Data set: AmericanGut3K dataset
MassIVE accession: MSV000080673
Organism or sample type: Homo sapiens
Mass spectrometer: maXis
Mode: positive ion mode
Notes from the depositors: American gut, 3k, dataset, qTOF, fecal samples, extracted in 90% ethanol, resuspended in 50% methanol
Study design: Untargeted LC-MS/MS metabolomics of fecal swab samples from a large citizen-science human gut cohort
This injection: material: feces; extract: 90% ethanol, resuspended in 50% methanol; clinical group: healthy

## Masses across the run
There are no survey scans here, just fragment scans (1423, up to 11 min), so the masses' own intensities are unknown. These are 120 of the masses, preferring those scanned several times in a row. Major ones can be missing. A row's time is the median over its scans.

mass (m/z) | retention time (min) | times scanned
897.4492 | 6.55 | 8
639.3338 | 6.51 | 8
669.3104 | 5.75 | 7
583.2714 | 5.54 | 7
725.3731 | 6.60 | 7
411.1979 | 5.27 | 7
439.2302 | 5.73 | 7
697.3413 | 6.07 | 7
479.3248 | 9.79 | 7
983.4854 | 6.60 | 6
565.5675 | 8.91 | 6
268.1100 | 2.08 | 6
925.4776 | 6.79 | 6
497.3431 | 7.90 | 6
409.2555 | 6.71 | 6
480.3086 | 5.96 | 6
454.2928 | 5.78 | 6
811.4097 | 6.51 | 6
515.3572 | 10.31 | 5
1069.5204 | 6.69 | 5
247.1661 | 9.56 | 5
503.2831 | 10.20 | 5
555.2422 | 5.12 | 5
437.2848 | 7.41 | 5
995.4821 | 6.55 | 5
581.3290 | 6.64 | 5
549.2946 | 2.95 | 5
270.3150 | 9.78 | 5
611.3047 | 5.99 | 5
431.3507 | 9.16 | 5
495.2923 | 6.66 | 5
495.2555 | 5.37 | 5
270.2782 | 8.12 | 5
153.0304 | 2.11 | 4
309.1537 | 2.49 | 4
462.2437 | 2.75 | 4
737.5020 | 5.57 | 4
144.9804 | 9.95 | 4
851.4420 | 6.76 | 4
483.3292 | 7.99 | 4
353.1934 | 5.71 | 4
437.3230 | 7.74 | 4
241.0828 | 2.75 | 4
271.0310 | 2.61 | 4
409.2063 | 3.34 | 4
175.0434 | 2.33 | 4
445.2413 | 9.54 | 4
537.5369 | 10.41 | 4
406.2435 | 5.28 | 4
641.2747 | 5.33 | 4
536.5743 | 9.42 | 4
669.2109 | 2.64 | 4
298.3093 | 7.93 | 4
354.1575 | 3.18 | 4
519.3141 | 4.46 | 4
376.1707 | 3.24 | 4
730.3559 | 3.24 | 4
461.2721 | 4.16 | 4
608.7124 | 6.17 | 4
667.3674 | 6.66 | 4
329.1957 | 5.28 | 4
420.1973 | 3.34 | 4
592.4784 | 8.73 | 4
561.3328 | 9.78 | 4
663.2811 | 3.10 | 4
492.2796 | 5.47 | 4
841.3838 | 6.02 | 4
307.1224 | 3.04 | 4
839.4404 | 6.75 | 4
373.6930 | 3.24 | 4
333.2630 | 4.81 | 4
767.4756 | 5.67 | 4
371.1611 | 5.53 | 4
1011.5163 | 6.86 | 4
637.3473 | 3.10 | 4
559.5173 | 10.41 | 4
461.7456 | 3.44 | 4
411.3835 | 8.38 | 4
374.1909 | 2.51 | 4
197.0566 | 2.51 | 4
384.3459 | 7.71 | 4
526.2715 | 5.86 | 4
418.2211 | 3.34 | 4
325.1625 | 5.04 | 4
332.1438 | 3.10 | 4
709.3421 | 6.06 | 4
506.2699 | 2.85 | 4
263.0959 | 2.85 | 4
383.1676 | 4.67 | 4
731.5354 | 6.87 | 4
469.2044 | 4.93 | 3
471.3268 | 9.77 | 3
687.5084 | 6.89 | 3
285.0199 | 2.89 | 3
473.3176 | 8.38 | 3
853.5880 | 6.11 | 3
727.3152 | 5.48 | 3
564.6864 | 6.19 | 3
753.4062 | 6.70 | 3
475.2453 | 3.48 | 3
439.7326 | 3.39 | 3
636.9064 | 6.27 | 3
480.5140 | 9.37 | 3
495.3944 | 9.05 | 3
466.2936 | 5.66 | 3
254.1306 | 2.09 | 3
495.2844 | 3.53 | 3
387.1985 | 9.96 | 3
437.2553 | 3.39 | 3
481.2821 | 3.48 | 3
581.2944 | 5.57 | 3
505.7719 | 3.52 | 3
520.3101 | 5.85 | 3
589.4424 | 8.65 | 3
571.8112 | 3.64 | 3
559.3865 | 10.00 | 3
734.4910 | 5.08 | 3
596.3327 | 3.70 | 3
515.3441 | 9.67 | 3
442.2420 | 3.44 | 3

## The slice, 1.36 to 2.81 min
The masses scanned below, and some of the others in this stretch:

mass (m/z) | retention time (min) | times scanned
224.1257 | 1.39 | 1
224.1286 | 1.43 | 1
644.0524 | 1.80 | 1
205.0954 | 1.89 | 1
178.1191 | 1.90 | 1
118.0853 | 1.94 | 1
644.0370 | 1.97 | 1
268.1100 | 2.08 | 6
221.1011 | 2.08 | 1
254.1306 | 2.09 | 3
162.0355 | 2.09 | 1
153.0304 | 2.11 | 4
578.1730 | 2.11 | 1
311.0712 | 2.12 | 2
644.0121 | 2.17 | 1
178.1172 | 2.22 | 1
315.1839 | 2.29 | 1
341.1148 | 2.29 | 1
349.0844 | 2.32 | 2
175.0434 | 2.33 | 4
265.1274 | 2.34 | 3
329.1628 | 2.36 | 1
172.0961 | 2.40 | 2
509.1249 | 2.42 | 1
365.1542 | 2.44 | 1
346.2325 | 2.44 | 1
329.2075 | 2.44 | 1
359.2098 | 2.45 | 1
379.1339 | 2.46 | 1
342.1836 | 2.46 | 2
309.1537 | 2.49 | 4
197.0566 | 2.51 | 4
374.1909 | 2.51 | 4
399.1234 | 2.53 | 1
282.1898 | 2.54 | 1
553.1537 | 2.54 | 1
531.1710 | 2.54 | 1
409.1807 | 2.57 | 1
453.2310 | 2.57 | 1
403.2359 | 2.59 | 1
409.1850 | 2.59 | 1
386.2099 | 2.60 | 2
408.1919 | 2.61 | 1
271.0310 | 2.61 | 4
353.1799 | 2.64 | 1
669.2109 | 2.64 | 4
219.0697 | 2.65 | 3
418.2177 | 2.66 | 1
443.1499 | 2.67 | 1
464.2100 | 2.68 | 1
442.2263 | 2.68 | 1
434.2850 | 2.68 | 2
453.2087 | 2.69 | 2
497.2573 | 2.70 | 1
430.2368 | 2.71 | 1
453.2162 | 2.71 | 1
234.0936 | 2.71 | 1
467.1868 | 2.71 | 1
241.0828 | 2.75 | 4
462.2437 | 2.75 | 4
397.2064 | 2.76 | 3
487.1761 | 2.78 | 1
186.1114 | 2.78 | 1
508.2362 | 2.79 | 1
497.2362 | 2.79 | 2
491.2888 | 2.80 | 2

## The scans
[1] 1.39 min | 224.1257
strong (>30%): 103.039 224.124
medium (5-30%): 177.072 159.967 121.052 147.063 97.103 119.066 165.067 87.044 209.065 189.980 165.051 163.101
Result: Fragments with one fitting formula: 103.039 C4H7O3+, 87.044 C4H7O2+.

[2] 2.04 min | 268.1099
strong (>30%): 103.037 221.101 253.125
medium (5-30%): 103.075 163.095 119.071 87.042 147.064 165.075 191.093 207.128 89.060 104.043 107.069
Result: Ion formula probably C12H15FN3O3+. This scan alone may not settle the call. (p = 0.50).
Candidates for C12H14FN3O3 [M+H]+, with the chance of each: CC(=O)NCC1CN(c2ccc(N)c(F)c2)C(=O)O1 (0.29); none of these (0.71)
Fragment ions: 103.075: C5H11O2+; 107.069: C4H11O3+; 191.093: C11H13NO2+•

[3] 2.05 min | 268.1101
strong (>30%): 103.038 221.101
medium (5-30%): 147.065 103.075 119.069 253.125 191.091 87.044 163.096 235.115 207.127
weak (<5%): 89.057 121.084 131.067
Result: Fragments with one fitting formula: 87.044 C4H7O2+.

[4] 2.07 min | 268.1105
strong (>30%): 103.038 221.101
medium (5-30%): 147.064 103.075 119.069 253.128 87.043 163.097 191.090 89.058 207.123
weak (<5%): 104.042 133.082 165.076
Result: Fragments with one fitting formula: 87.043 C4H7O2+.

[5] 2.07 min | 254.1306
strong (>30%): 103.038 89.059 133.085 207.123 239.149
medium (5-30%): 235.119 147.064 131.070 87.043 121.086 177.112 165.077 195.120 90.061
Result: Unassigned.

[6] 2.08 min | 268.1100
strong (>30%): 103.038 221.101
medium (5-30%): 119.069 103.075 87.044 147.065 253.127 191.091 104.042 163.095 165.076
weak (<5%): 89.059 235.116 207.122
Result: Fragments with one fitting formula: 87.044 C4H7O2+.

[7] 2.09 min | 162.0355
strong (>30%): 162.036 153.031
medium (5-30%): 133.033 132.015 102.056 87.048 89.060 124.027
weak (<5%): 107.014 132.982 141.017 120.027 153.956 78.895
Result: Fragments with one fitting formula: 102.056 C4H8NO2+, 89.060 C4H9O2+. Commonly read as 89.060 (polyethylene glycol unit), though other structures fit.

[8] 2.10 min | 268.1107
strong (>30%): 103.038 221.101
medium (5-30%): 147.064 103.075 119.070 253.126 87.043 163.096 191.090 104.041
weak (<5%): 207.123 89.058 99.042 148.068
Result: Unknown.

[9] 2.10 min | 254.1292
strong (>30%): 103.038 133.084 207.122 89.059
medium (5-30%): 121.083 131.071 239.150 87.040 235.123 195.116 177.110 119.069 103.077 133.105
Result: No confident match or formula.

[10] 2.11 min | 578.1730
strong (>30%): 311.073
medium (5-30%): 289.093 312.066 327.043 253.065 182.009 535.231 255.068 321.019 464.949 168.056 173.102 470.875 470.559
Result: Ion formula probably C24H29N9NaO3S2+. (p = 0.58).
Fragment ions: 182.009: C8H8NS2+

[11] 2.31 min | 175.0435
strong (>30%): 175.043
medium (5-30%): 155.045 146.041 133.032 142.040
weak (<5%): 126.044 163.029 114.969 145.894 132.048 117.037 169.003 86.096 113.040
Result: Losses from the precursor: C2H2O to 133.032.

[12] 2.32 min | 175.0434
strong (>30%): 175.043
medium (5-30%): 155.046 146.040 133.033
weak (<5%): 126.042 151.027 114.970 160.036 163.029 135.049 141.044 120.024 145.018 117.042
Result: Losses from the precursor: C2H2O to 133.033.

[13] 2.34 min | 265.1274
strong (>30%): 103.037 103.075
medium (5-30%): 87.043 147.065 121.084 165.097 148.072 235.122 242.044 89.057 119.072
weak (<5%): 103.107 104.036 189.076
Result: Ion formula probably C11H21O7+. This scan alone may not settle the call. Some main peaks are unassigned, so the spectrum may be mixed.

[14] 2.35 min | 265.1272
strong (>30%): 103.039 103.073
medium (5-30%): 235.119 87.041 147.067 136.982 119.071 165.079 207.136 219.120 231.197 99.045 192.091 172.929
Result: Losses from the precursor: C6H10O5 to 103.073. Fragments with one fitting formula: 103.039 C4H7O3+.

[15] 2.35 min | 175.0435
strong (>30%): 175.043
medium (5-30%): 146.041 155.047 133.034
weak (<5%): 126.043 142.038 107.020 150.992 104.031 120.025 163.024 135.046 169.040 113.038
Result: Losses from the precursor: C2H2O to 133.034. Fragments with one fitting formula: 113.038 C9H5+.

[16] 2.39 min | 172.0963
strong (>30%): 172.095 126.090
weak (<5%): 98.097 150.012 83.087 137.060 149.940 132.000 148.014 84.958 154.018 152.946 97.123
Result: Ion formula C8H14NO3+; adduct and structure open. This scan alone may not settle the call.

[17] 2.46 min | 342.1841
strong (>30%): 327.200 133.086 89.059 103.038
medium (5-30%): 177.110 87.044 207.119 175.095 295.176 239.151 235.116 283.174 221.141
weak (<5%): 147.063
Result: Likely magnesium adduct ion: MgC18H28N3S+. (p = 0.64)

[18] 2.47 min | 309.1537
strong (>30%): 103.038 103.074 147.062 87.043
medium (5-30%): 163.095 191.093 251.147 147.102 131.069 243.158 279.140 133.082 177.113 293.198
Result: Ion formula probably C13H25O8+. This scan alone may not settle the call.

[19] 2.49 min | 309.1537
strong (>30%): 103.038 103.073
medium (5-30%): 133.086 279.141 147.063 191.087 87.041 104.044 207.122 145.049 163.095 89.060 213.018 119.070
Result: Ion formula probably C13H25O8+. This scan alone may not settle the call.

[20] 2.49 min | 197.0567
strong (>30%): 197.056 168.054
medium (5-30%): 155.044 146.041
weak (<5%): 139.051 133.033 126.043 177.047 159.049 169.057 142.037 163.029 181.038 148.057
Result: Ion formula probably C11H10NaO2+. This ion alone may not settle the call. (p = 0.53).
Fragment ions: 168.054: C10H9NaO+•; 197.056: C11H10NaO2+ (precursor)

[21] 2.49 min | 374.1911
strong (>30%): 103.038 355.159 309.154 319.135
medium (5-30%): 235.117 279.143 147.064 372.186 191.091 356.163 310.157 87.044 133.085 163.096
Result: Fragments with one fitting formula: 103.038 C4H7O3+, 87.044 C4H7O2+.

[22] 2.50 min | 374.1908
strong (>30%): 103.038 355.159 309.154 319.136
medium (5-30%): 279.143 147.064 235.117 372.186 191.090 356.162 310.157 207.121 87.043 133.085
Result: Fragments with one fitting formula: 103.038 C4H7O3+, 87.043 C4H7O2+.

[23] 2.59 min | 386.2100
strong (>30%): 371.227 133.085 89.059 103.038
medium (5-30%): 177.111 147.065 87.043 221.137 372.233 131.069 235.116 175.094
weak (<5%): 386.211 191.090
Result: Likely magnesium adduct ion: MgC13H34N2O9+. (p = 0.74)

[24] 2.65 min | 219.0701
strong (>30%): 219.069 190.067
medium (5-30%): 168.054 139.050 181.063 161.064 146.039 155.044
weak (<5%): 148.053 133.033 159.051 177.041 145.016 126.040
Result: No confident match or formula.

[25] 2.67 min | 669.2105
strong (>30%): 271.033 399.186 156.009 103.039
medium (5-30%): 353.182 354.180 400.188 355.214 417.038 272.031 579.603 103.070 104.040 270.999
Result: Fragments with one fitting formula: 103.039 C4H7O3+.

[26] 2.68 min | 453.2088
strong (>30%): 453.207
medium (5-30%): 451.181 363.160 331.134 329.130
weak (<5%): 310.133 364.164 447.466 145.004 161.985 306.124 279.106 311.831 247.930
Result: Ion formula probably C24H31F2O6+. This scan alone may not settle the call.

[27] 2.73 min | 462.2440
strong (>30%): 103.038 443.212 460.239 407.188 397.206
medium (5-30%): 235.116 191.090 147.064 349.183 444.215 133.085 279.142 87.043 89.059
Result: Fragments with one fitting formula: 103.038 C4H7O3+, 89.059 C4H9O2+, 87.043 C4H7O2+.

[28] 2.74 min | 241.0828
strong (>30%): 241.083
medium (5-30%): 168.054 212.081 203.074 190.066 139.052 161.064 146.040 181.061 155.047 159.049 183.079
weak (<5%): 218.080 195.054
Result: Losses from the precursor: C2H4O2 to 181.061.

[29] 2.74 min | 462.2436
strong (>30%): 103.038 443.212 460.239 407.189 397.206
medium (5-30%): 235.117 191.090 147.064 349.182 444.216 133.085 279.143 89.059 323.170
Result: Fragments with one fitting formula: 103.038 C4H7O3+, 89.059 C4H9O2+.

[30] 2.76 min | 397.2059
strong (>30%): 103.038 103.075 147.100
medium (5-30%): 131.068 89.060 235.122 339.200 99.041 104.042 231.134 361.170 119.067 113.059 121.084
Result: Ion formula probably C17H33O10+. (p = 0.60).
Candidates for C17H32O10 [M+H]+, with the chance of each: COC(=O)CCOCCOCCOCCOCCOCCOCCC(=O)O (0.20); CCOC(=O)CCOCCOCCOCCOCCOCCOCC(=O)O (0.05); Dextran-70, CCC1OC(COCC2OC(COC)C(O)C(OC)C2O)C(O)C(O)C1O (0.03); none of these (0.72)
Fragment ions: 89.060: C4H9O2+; 103.038: C4H7O3+; 103.075: C5H11O2+; 113.059: C6H9O2+; 339.200: C15H31O8+ (C2H2O2 lost)

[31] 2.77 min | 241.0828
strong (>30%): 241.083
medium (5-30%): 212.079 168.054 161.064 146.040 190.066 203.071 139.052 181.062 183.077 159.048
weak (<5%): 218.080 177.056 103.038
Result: Losses from the precursor: C2H4O2 to 181.062. Fragments with one fitting formula: 103.038 C4H7O3+.

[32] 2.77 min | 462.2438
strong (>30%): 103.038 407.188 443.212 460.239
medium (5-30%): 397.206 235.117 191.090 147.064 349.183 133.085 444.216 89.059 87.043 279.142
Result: Fragments with one fitting formula: 103.038 C4H7O3+, 89.059 C4H9O2+, 87.043 C4H7O2+.

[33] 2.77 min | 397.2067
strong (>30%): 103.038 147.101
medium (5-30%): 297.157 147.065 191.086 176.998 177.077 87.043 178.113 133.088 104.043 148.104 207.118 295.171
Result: Ion formula probably C17H33O10+. This scan alone may not settle the call. (p = 0.76).
Candidates for C17H32O10 [M+H]+, with the chance of each: COC(=O)CCOCCOCCOCCOCCOCCOCCC(=O)O (0.11); CCOC(=O)CCOCCOCCOCCOCCOCCOCC(=O)O (0.03); none of these (0.86)
Fragment ions: 103.038: C4H7O3+; 147.065: C6H11O4+; 147.101: C7H15O3+

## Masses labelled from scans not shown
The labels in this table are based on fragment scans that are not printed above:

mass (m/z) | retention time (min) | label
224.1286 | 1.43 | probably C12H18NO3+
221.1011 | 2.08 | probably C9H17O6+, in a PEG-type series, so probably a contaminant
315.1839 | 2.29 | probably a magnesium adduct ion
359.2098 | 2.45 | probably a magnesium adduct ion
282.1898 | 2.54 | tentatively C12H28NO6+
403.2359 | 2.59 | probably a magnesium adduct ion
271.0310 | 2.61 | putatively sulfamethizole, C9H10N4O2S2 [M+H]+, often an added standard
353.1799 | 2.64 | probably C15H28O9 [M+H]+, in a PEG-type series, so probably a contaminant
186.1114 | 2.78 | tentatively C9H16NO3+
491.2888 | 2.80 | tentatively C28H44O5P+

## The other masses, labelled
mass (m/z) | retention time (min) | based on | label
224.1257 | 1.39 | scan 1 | unknown
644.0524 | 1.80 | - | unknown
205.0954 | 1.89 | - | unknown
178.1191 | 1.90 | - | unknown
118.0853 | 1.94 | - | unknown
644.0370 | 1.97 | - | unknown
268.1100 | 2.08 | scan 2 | tentatively C12H15FN3O3+
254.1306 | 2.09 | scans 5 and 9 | unknown
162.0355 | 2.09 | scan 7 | unknown
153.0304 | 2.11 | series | probably a PEG-type polymer or detergent, in a series 44.026 Da apart in neutral mass
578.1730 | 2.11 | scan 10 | tentatively C24H29N9NaO3S2+
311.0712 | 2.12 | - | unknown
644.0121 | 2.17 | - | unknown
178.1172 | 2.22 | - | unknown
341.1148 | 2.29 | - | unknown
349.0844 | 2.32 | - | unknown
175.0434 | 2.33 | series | probably a PEG-type polymer or detergent, in a series 44.026 Da apart in neutral mass
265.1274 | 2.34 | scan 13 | tentatively C11H21O7+ (the spectrum may be mixed), in a PEG-type series, so probably a contaminant
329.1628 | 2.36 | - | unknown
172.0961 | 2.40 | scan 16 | probably C8H14NO3+
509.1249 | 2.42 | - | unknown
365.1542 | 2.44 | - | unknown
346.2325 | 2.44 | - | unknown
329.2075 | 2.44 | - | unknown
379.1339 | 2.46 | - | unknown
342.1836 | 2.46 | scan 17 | probably a magnesium adduct ion, in a PEG-type series, so probably a contaminant
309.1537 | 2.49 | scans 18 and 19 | tentatively C13H25O8+, in a PEG-type series, so probably a contaminant
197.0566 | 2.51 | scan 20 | tentatively C11H10NaO2+, in a PEG-type series, so probably a contaminant
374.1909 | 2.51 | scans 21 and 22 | unknown
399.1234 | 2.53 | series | probably a PEG-type polymer or detergent, in a series 44.026 Da apart in neutral mass
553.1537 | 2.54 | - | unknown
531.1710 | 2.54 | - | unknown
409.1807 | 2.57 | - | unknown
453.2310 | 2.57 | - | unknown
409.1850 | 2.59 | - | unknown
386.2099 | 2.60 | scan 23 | probably a magnesium adduct ion, in a PEG-type series, so probably a contaminant
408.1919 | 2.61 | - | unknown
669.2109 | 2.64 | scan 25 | unknown
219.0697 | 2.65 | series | probably a PEG-type polymer or detergent, in a series 44.026 Da apart in neutral mass
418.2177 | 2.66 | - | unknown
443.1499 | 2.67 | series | probably a PEG-type polymer or detergent, in a series 44.026 Da apart in neutral mass
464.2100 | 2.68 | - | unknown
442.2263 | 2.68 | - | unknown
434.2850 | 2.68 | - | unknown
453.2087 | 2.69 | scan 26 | tentatively C24H31F2O6+
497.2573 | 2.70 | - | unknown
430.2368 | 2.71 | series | probably a PEG-type polymer or detergent, in a series 44.026 Da apart in neutral mass
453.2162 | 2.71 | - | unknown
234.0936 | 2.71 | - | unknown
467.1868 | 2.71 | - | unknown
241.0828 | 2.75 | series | probably a PEG-type polymer or detergent, in a series 44.026 Da apart in neutral mass
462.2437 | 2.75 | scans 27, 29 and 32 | unknown
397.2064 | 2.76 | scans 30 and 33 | tentatively C17H33O10+, in a PEG-type series, so probably a contaminant
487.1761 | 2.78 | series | probably a PEG-type polymer or detergent, in a series 44.026 Da apart in neutral mass
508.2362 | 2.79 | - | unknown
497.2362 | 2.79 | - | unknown